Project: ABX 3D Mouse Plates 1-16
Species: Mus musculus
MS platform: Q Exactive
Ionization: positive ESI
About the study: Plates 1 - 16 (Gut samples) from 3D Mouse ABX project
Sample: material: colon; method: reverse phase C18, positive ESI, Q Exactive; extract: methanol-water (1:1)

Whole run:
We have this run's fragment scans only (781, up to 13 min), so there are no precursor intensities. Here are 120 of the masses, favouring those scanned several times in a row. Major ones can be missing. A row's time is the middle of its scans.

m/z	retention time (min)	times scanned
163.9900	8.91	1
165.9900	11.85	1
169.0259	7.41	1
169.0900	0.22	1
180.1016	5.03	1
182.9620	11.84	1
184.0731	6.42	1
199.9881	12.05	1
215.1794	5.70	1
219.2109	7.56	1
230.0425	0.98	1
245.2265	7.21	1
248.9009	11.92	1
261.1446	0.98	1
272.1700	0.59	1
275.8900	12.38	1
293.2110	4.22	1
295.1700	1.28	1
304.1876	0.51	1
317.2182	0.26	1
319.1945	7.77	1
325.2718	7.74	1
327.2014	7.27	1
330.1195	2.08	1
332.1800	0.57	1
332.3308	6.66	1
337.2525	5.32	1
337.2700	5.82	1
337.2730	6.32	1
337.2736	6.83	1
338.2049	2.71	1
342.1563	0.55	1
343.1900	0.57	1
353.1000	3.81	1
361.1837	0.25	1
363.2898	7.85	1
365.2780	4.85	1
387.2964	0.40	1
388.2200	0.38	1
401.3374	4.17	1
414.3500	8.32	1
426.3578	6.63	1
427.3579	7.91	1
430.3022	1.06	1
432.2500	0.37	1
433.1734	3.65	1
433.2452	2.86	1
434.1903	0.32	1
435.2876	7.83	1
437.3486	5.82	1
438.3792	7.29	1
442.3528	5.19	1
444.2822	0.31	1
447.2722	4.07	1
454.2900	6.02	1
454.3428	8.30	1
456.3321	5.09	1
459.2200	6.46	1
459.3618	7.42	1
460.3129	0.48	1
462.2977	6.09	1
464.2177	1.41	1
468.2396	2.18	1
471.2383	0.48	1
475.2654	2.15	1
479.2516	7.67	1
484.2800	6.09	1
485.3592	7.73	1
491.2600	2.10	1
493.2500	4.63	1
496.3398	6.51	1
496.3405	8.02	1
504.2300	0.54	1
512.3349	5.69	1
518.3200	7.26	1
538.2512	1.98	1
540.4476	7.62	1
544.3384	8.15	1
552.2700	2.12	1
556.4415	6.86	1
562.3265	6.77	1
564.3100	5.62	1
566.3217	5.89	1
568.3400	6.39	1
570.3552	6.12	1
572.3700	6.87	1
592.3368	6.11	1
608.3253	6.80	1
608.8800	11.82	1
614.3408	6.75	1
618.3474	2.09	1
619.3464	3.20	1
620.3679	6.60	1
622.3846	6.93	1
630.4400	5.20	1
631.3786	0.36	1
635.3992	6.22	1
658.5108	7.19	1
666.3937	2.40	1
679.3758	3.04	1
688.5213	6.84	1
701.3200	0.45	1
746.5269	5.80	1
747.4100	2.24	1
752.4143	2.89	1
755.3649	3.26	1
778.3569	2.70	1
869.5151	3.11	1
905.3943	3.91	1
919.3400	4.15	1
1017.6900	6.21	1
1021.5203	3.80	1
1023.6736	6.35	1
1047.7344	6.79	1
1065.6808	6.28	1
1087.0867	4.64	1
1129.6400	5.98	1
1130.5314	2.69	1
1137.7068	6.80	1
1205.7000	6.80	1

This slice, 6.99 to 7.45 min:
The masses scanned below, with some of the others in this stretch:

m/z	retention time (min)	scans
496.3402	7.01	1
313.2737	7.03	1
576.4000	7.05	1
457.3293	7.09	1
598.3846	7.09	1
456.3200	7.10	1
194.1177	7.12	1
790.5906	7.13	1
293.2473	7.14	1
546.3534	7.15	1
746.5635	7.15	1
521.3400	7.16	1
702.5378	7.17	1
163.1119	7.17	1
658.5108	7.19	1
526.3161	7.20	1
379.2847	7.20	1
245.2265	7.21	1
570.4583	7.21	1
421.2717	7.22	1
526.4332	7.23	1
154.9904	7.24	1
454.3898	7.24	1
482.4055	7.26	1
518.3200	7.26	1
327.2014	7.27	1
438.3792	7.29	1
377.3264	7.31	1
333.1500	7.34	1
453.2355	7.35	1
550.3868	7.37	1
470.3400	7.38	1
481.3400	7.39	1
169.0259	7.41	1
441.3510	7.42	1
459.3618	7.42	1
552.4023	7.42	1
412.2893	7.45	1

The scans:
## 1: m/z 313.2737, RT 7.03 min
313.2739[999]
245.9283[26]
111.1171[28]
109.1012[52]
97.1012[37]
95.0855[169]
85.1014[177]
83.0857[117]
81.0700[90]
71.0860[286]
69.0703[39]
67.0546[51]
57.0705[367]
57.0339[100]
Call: Probably MG 16:0, C19H38O4, as [M+H-H2O]+.
Peaks:
  57.0339 = C3H5O+
  57.0705 = C4H9+
  67.0546 = C5H7+
  69.0703 = C5H9+
  71.0860 = C5H11+
  81.0700 = C6H9+
  83.0857 = C6H11+
  85.1014 = C6H13+
  95.0855 = C7H11+
  97.1012 = C7H13+
  109.1012 = C8H13+
  111.1171 = C8H15+
  313.2739 = precursor

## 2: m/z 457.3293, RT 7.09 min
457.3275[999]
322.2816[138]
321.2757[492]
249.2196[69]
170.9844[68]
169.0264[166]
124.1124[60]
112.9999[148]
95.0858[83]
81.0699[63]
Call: Small ions: 124.1124 C8H14N+, 95.0858 C7H11+, 81.0699 C6H9+. No formula scored well. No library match.

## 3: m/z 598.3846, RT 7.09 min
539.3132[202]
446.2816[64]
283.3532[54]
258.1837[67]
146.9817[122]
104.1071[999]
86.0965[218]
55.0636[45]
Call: Probably PC O-22:2, C30H58NO7P, as [M+Na]+.
Peaks:
  86.0965 = C5H12N+
  104.1071 = C5H14NO+
  146.9817 = C2H5NaO4P+
  258.1837 = C15H25NNaO+
  539.3132 = C27H49NaO7P+

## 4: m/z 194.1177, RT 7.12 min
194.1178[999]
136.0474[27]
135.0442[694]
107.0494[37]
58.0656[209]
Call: [M]+ of C11H16NO2; best candidate, uncertain: (4-carboxyphenyl)methyl-trimethylazanium, C[N+](C)(C)Cc1ccc(C(=O)O)cc1.
Peaks:
  58.0656 = C3H8N+
  107.0494 = C7H7O+
  135.0442 = C8H7O2+
  194.1178 = precursor
Chance of each structure for C11H16NO2 [M]+:
  58% (4-carboxyphenyl)methyl-trimethylazanium, C[N+](C)(C)Cc1ccc(C(=O)O)cc1
  6% (3-carboxyphenyl)methyl-trimethylazanium, C[N+](C)(C)Cc1cccc(C(=O)O)c1
  36% none of these

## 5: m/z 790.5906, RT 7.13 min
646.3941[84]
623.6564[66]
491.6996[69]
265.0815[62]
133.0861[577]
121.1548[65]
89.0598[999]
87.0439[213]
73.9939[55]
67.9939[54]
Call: Ion formula probably C39H84NO14+.
Peaks:
  87.0439 = C4H7O2+
  89.0598 = C4H9O2+
  133.0861 = C6H13O3+
Chance of each structure for C39H80O14 [M+NH4]+:
  47% CCCCCCCCCCCCCOCCOCCOCCOCCOCCOCCOCCOCCOCCOCCOCCOCCOCCO
  53% none of these

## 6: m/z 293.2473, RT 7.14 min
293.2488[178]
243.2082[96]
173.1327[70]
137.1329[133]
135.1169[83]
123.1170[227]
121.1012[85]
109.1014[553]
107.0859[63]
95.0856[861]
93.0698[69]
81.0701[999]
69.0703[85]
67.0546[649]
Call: A weak lead: FA 18:3 methyl ester, C19H32O2, [M+H]+.
Peaks:
  67.0546 = C5H7+
  69.0703 = C5H9+
  81.0701 = C6H9+
  93.0698 = C7H9+
  95.0856 = C7H11+
  107.0859 = C8H11+
  109.1014 = C8H13+
  121.1012 = C9H13+
  123.1170 = C9H15+
  135.1169 = C10H15+
  137.1329 = C10H17+
  293.2488 = precursor

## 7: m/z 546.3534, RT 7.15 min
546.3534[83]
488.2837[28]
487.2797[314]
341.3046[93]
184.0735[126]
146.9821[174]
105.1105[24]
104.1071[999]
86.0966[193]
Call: C26H54NNaO7P+; most likely C26H54NO7P as [M+Na]+. No structure assigned.
Peaks:
  86.0966 = C5H12N+
  104.1071 = C5H14NO+
  146.9821 = C2H5NaO4P+
  341.3046 = C21H41O3+
  487.2797 = C23H45NaO7P+
  546.3534 = precursor

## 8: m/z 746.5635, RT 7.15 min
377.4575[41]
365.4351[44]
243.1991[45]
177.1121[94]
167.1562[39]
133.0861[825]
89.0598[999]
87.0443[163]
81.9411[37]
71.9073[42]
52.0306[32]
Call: C37H80NO13+; most likely C37H76O13 as [M+NH4]+. No structure assigned. Class: Organooxygen compounds.
Peaks:
  87.0443 = C4H7O2+
  89.0598 = C4H9O2+
  133.0861 = C6H13O3+
  177.1121 = C8H17O4+
Chance of each structure for C37H76O13 [M+NH4]+:
  46% CCCCCCCCCCCCCOCCOCCOCCOCCOCCOCCOCCOCCOCCOCCOCCOCCO
  4% CC(C)CCCCCCCCCCOCCOCCOCCOCCOCCOCCOCCOCCOCCOCCOCCOCCO
  50% none of these

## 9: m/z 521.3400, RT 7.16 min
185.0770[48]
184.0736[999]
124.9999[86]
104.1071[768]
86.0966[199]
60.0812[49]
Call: Small ions: 104.1071 C5H14NO+, 86.0966 C5H12N+. Commonly read as 104.1071 (choline), though other structures fit. No formula scored well. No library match.

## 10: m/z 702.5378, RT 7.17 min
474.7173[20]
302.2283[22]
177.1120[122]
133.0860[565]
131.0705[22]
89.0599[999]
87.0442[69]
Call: Ion formula probably C35H76NO12+.
Peaks:
  87.0442 = C4H7O2+
  89.0599 = C4H9O2+
  133.0860 = C6H13O3+
  177.1120 = C8H17O4+
Chance of each structure for C35H72O12 [M+NH4]+:
  41% CCCCCCCCCCCCCOCCOCCOCCOCCOCCOCCOCCOCCOCCOCCOCCO
  59% none of these

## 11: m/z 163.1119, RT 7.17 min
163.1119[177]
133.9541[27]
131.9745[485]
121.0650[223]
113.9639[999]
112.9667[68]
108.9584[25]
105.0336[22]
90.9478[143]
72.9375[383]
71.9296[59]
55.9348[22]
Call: Reads as inorganic or metal-containing ion.

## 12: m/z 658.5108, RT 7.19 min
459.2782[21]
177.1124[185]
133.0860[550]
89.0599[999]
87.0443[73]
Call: C33H72NO11+; most likely C33H68O11 as [M+NH4]+. No structure assigned. Class: Organooxygen compounds.
Peaks:
  87.0443 = C4H7O2+
  89.0599 = C4H9O2+
  133.0860 = C6H13O3+
  177.1124 = C8H17O4+
Chance of each structure for C33H68O11 [M+NH4]+:
  23% C13-Alcohol-10-ethoxylate, CCCCCCCCCCCCCOCCOCCOCCOCCOCCOCCOCCOCCOCCOCCO
  20% CCCCCCCCCCCC(C)OCCOCCOCCOCCOCCOCCOCCOCCOCCOCCO
  5% CC(C)CCCCCCCCCCOCCOCCOCCOCCOCCOCCOCCOCCOCCOCCO
  52% none of these

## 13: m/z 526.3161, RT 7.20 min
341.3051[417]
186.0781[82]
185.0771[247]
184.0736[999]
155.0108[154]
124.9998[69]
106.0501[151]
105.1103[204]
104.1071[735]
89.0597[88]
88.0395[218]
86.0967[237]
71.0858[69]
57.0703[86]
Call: A weak lead: LPS 18:0, C24H48NO9P, [M+H]+. A better scan would help confirm this.
Peaks:
  57.0703 = C4H9+
  71.0858 = C5H11+
  86.0967 = C5H12N+
  88.0395 = C3H6NO2+
  89.0597 = C4H9O2+
  104.1071 = C5H14NO+
  106.0501 = C3H8NO3+
  124.9998 = C2H6O4P+
  155.0108 = C3H8O5P+
  184.0736 = C5H15NO4P+
  341.3051 = C21H41O3+

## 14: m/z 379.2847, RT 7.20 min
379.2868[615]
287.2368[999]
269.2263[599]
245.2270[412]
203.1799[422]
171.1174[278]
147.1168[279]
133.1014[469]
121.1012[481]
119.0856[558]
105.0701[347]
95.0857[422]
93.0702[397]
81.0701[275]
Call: C23H39O4+; most likely C23H38O4 as [M+H]+. No structure assigned. Class: Glycerolipids.
Peaks:
  81.0701 = C6H9+
  93.0702 = C7H9+
  95.0857 = C7H11+
  105.0701 = C8H9+
  119.0856 = C9H11+
  121.1012 = C9H13+
  133.1014 = C10H13+
  147.1168 = C11H15+
  171.1174 = C13H15+
  203.1799 = C15H23+
  245.2270 = C18H29+
  269.2263 = C20H29+
  287.2368 = C20H31O+
  379.2868 = precursor

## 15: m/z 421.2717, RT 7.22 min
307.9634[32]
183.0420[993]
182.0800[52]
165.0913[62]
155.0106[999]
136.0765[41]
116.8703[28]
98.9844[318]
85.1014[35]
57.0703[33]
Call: Ion formula probably C21H42O6P+.
Peaks:
  98.9844 = H4O4P+
  155.0106 = C3H8O5P+
  165.0913 = C10H13O2+
  183.0420 = C5H12O5P+

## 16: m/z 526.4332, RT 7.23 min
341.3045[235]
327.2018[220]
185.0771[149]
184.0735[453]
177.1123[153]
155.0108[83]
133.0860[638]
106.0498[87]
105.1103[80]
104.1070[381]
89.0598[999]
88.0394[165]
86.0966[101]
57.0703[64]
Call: Small ions: 133.0860 C6H13O3+, 106.0498 C3H8NO3+, 104.1070 C5H14NO+, 89.0598 C4H9O2+, 88.0394 C3H6NO2+, 86.0966 C5H12N+, 57.0703 C4H9+. Commonly read as 133.0860 (polyethylene glycol unit), 104.1070 (choline), 89.0598 (polyethylene glycol unit), though other structures fit. No formula scored well. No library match.

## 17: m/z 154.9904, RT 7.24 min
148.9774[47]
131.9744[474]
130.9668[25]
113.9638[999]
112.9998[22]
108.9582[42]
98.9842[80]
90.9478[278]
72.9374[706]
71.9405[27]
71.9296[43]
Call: Reads as inorganic or metal-containing ion.

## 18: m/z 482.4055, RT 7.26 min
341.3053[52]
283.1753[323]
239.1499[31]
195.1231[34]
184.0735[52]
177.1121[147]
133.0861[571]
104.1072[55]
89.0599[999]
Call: C25H56NO7+; most likely C25H52O7 as [M+NH4]+. No structure assigned. Class: Organooxygen compounds.
Peaks:
  283.1753 = C12H27O7+
Chance of each structure for C25H52O7 [M+NH4]+:
  27% CCCCCCCCCCCCCOCCOCCOCCOCCOCCOCCO
  8% CCCCCCCCCCCC(C)OCCOCCOCCOCCOCCOCCO (in silico)
  65% none of these

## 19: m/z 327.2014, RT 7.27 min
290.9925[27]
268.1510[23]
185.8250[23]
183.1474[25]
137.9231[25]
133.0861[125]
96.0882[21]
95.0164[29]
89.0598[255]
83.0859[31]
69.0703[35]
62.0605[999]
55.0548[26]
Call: Ion formula C14H31O8+; adduct and structure open. Some main peaks are unassigned, so the spectrum may be mixed.

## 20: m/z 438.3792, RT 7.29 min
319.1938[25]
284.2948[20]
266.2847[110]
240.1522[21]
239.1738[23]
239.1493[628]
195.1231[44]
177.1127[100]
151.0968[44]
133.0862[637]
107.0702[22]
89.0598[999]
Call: C23H52NO6+; most likely C23H48O6 as [M+NH4]+. No structure assigned. Class: Organooxygen compounds.
Peaks:
  151.0968 = C6H15O4+
  195.1231 = C8H19O5+
  239.1493 = C10H23O6+
Chance of each structure for C23H48O6 [M+NH4]+:
  13% 2-[2-[2-[2-(2-tridecoxyethoxy)ethoxy]ethoxy]ethoxy]ethanol, CCCCCCCCCCCCCOCCOCCOCCOCCOCCO
  8% CCCCCCCCCCCC(C)OCCOCCOCCOCCOCCO (in silico)
  3% CCCCCCCC(CCCCC)OCCOCCOCCOCCOCCO
  76% none of these

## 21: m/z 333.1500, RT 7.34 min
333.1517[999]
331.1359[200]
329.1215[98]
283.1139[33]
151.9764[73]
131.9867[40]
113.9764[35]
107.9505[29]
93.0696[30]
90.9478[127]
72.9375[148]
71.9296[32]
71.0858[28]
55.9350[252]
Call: Probably not a sample metabolite as such: iron adduct ion, FeC16H27N3O+.

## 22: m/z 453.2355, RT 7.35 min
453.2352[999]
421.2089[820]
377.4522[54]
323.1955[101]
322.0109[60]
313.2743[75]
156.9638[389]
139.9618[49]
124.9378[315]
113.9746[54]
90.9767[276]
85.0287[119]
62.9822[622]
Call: Precursor loses CH4O to 421.2089. Small ions: 85.0287 C4H5O2+. No formula scored well. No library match.

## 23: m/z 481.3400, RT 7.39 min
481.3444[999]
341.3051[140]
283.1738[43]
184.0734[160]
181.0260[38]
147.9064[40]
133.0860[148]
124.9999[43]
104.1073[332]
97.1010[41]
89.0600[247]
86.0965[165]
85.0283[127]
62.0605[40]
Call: Small ions: 133.0860 C6H13O3+, 104.1073 C5H14NO+, 97.1010 C7H13+, 89.0600 C4H9O2+, 86.0965 C5H12N+, 85.0283 C4H5O2+, 62.0605 C2H8NO+. Commonly read as 133.0860 (polyethylene glycol unit), 104.1073 (choline), 89.0600 (polyethylene glycol unit), though other structures fit. No formula scored well. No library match.

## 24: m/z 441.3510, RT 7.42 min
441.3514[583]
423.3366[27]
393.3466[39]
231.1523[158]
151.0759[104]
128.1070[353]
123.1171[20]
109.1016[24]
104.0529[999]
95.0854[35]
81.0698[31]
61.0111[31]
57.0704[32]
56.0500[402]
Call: Ion formula probably C25H49N2O2S+. This ion alone may not settle the call.
Peaks:
  56.0500 = C3H6N+
  104.0529 = C4H10NS+
  128.1070 = C7H14NO+
  151.0759 = C9H11O2+
  231.1523 = C11H23N2OS+
  441.3514 = precursor

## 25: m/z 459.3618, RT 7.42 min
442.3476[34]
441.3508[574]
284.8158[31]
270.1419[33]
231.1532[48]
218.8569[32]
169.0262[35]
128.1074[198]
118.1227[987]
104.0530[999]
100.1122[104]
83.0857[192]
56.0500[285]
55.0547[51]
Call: C25H51N2O3S+; most likely C25H50N2O3S as [M+H]+. No structure assigned. Class: Carboxylic acids and derivatives.
Peaks:
  55.0547 = C4H7+
  56.0500 = C3H6N+
  83.0857 = C6H11+
  100.1122 = C6H14N+
  104.0530 = C4H10NS+
  118.1227 = C6H16NO+
  128.1074 = C7H14NO+
  231.1532 = C11H23N2OS+
  441.3508 = C25H49N2O2S+
Chance of each structure for C25H50N2O3S [M+H]+:
  10% CCCCCCCCCCCCCC(=O)NC(CCSC)C(=O)NC(CO)CC(C)C (in silico)
  90% none of these

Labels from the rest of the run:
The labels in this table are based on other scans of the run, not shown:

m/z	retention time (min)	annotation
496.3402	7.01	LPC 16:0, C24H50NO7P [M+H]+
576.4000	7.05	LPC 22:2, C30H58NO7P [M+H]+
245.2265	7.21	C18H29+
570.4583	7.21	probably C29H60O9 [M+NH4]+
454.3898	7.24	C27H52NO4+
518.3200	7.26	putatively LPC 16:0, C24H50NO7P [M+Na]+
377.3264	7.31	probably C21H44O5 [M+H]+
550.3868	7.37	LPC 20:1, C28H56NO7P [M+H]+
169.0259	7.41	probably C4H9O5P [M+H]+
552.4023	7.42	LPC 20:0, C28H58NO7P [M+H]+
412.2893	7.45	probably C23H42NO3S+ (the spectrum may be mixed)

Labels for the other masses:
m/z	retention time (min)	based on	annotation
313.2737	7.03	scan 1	likely MG 16:0, C19H38O4 [M+H-H2O]+
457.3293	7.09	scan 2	not assigned
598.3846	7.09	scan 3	likely PC O-22:2, C30H58NO7P [M+Na]+
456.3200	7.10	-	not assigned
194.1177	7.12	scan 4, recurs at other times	tentatively (4-carboxyphenyl)methyl-trimethylazanium, C11H16NO2 [M]+, usually a lab contaminant (perhaps background, or a peak's tail)
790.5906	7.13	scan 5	tentatively C39H84NO14+
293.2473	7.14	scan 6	tentatively FA 18:3 methyl ester, C19H32O2 [M+H]+
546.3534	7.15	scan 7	probably C26H54NO7P [M+Na]+
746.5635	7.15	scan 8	probably C37H76O13 [M+NH4]+
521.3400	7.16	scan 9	not assigned
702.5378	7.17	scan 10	tentatively C35H76NO12+
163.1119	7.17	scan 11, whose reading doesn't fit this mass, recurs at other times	not assigned (perhaps background, or a peak's tail)
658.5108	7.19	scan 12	probably C33H68O11 [M+NH4]+
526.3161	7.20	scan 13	tentatively LPS 18:0, C24H48NO9P [M+H]+
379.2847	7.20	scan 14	probably C23H38O4 [M+H]+
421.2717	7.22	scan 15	tentatively C21H42O6P+
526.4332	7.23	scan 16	not assigned
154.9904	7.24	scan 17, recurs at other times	probably an inorganic or metal-containing ion (perhaps background, or a peak's tail)
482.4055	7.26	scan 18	probably C25H52O7 [M+NH4]+
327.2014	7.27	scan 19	probably C14H31O8+ (the spectrum may be mixed)
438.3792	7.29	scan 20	probably C23H48O6 [M+NH4]+
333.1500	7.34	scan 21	probably an iron adduct ion
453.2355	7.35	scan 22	not assigned
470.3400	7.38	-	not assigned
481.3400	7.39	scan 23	not assigned
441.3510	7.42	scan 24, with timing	probably [M+H-H2O]+ of the molecule that gives 459.3618 (C25H50N2O3S)
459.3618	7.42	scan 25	probably C25H50N2O3S [M+H]+

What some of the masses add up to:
- At 7.42 min, 2 masses probably come from one molecule, C25H50N2O3S: 459.3618 [M+H]+ and 441.3510 [M+H-H2O]+.